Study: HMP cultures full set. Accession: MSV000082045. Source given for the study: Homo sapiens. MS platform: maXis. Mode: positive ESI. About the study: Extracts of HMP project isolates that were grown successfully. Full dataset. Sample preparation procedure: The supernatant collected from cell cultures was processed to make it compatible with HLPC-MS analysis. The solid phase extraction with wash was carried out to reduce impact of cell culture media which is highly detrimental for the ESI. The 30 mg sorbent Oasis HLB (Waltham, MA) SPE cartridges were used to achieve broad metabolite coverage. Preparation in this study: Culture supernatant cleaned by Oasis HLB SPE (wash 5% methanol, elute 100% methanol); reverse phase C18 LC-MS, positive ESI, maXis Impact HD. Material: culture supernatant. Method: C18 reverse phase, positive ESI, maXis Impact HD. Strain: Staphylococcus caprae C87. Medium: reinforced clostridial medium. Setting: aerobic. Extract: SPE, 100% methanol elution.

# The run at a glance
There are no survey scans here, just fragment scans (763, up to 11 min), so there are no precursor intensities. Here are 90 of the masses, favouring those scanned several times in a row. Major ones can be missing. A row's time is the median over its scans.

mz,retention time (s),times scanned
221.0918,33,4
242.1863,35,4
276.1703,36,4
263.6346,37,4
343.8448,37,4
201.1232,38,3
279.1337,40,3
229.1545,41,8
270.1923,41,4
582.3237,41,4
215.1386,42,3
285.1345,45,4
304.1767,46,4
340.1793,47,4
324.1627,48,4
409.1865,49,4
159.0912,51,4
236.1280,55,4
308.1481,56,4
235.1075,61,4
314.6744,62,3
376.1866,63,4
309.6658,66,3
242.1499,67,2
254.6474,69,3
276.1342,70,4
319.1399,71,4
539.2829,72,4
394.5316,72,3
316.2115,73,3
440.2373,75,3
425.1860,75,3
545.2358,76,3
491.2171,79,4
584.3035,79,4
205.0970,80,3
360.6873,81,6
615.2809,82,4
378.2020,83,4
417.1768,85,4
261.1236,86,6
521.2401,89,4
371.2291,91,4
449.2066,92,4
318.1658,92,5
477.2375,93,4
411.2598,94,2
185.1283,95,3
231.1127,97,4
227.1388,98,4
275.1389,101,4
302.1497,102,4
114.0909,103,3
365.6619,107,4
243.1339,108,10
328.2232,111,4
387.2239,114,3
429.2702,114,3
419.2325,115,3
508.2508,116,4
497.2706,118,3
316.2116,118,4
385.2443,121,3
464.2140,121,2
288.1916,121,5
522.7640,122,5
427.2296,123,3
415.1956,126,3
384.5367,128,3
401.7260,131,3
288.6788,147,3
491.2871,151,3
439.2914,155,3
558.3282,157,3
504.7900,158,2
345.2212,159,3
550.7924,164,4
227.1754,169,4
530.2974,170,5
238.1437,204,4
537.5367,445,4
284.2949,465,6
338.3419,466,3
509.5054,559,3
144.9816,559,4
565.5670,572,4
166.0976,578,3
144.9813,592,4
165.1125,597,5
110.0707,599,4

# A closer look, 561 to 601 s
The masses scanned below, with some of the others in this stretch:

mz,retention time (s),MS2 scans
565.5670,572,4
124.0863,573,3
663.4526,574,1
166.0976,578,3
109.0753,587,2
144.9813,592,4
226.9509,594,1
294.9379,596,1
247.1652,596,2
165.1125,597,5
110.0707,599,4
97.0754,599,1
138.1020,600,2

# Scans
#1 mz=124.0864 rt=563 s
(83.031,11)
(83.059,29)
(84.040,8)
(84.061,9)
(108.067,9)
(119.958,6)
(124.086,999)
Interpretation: The ion is C6H10N3+. A better scan would help confirm this.

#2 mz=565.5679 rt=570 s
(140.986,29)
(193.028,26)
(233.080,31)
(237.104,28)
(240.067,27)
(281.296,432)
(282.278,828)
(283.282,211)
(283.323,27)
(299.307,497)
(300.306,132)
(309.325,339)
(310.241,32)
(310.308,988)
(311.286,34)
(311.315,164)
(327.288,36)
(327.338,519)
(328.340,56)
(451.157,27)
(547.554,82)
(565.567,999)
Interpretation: [M+H]+ of C36H72N2O2; probably N-[2-(hexadecanoylamino)ethyl]octadecanamide, CCCCCCCCCCCCCCCCCC(=O)NCCNC(=O)CCCCCCCCCCCCCCC or a near isomer. Estimated probability 0.72.
Fragment ions:
281.296 C18H37N2+
282.278 C18H36NO+
309.325 C20H41N2+
310.308 C20H40NO+
327.338 C20H43N2O+
547.554 C36H71N2O+ (H2O lost)
565.567 C36H73N2O2+ precursor

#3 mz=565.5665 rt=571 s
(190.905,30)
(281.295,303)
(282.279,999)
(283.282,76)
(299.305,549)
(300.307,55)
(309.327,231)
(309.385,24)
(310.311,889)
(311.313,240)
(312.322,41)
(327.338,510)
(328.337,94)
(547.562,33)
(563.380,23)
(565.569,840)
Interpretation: [M+H]+ of C36H72N2O2; probably N-[2-(hexadecanoylamino)ethyl]octadecanamide, CCCCCCCCCCCCCCCCCC(=O)NCCNC(=O)CCCCCCCCCCCCCCC or a near isomer. Estimated probability 0.73. Class: Fatty Acyls.
Fragment ions:
281.295 C18H37N2+
282.279 C18H36NO+
299.305 C18H39N2O+
309.327 C20H41N2+
310.311 C20H40NO+
327.338 C20H43N2O+
565.569 C36H73N2O2+ precursor

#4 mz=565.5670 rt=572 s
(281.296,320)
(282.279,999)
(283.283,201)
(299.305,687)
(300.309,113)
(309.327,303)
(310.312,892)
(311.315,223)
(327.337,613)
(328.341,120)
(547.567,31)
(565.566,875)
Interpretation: [M+H]+ of C36H72N2O2; probably N-[2-(hexadecanoylamino)ethyl]octadecanamide, CCCCCCCCCCCCCCCCCC(=O)NCCNC(=O)CCCCCCCCCCCCCCC or a near isomer. Estimated probability 0.73. Class: Fatty Acyls.
Fragment ions:
281.296 C18H37N2+
282.279 C18H36NO+
299.305 C18H39N2O+
309.327 C20H41N2+
310.312 C20H40NO+
327.337 C20H43N2O+
565.566 C36H73N2O2+ precursor

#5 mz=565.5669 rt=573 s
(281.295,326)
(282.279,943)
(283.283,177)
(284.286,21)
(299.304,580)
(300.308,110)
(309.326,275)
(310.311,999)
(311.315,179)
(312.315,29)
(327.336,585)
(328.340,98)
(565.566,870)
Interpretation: [M+H]+ of C36H72N2O2; probably N-[2-(hexadecanoylamino)ethyl]octadecanamide, CCCCCCCCCCCCCCCCCC(=O)NCCNC(=O)CCCCCCCCCCCCCCC or a near isomer. Estimated probability 0.73. Class: Fatty Acyls.
Fragment ions:
281.295 C18H37N2+
282.279 C18H36NO+
299.304 C18H39N2O+
309.326 C20H41N2+
310.311 C20H40NO+
327.336 C20H43N2O+
565.566 C36H73N2O2+ precursor

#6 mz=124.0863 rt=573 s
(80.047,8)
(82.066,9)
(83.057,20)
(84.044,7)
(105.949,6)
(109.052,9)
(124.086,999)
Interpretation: The ion is C6H10N3+. A better scan would help confirm this.

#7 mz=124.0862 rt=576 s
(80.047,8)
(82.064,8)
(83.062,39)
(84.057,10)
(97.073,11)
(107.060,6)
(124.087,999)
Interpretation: The ion is C6H10N3+. A better scan would help confirm this.

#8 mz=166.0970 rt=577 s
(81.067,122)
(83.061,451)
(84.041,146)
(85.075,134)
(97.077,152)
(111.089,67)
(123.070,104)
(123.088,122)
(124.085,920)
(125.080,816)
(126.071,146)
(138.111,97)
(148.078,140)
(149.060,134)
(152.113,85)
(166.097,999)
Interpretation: The ion is C8H12N3O+. A better scan would help confirm this.

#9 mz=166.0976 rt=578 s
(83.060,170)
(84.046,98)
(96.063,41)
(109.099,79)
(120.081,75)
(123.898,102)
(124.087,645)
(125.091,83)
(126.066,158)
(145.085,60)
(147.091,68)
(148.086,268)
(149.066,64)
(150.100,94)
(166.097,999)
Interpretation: Ion C8H12N3O+, likely [M+H]+ of C8H11N3O; structure open. Estimated probability 0.88.
Possible structures for C8H11N3O [M+H]+ (probability):
0.11 N-(2,4-diaminophenyl)acetamide, CC(=O)Nc1ccc(N)cc1N
0.07 CC(=O)Nc1c(N)cccc1N (in silico)
0.04 CC(=O)Nc1cc(C)cc(N)n1 (in silico)
0.78 none of these
Fragment ions:
83.060 C4H7N2+ (C4H5NO lost)
124.087 C6H10N3+ (C2H2O lost)
126.066 C5H8N3O+ (C3H4 lost)
148.086 C8H10N3+ (H2O lost)
166.097 C8H12N3O+ precursor

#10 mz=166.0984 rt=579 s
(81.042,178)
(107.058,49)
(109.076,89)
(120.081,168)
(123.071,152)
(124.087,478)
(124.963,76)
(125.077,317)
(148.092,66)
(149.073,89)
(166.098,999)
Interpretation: Ion formula probably C8H12N3O+. A better scan would help confirm this.

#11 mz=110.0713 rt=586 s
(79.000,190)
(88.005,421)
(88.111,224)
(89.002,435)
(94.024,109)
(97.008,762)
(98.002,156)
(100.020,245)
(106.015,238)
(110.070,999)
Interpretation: Ion C5H8N3+, likely [M+H]+ of C5H7N3; structure open.

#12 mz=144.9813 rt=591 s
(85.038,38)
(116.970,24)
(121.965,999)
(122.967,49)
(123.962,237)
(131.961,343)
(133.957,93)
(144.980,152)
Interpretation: Likely inorganic or metal-containing ion. Estimated probability 0.80.

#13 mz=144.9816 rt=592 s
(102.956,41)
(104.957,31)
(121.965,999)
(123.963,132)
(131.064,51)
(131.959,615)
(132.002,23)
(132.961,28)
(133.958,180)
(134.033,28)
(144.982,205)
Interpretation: Likely inorganic or metal-containing ion. Estimated probability 0.80.

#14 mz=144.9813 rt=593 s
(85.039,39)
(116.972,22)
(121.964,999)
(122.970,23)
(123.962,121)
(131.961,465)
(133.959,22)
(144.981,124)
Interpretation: Likely inorganic or metal-containing ion. Estimated probability 0.80.

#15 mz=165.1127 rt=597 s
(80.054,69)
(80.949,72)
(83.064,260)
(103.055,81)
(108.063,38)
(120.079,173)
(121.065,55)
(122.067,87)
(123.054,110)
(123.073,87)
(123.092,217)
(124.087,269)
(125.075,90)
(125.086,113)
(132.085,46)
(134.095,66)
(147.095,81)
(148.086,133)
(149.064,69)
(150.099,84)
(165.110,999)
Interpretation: Precursor loses NH3 to 148.086. Low-mass fragments fit 123.092 C7H11N2+.

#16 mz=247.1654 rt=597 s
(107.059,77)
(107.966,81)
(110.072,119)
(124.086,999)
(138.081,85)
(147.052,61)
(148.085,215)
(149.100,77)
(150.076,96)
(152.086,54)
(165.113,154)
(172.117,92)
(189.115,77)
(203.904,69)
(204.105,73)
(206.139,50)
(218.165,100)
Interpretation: Ion formula probably C12H19N6+. A better scan would help confirm this. Estimated probability 0.90.
Fragment ions:
110.072 C5H8N3+ (C7H11N3 lost)
124.086 C6H10N3+ (C6H9N3 lost)
165.113 C8H13N4+ (C4H6N2 lost)
206.139 C10H16N5+ (C2H3N lost)

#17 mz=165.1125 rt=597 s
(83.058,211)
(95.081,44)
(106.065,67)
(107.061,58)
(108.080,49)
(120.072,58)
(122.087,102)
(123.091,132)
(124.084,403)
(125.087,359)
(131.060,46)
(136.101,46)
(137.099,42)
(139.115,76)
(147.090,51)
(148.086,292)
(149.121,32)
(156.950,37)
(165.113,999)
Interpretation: The ion is C8H13N4+. A better scan would help confirm this.

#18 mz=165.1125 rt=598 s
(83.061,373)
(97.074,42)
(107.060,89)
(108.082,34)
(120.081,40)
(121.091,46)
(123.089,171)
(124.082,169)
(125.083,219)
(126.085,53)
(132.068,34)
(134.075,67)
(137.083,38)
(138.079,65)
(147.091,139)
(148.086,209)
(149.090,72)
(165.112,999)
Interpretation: Ion formula probably C8H13N4+. A better scan would help confirm this.

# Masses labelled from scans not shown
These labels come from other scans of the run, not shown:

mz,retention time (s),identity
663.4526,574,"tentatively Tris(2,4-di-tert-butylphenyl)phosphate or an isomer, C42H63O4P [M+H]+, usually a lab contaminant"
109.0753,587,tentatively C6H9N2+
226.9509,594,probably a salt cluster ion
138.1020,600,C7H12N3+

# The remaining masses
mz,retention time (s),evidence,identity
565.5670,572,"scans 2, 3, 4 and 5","likely N-[2-(hexadecanoylamino)ethyl]octadecanamide or an isomer, C36H72N2O2 [M+H]+, usually a lab contaminant"
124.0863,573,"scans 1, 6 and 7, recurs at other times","probably C6H10N3+ (perhaps background, or a peak's tail)"
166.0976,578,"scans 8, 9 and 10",probably C8H11N3O [M+H]+
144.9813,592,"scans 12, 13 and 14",probably an inorganic or metal-containing ion
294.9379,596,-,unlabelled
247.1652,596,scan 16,tentatively C12H19N6+
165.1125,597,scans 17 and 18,probably C8H13N4+
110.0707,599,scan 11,probably C5H7N3 [M+H]+
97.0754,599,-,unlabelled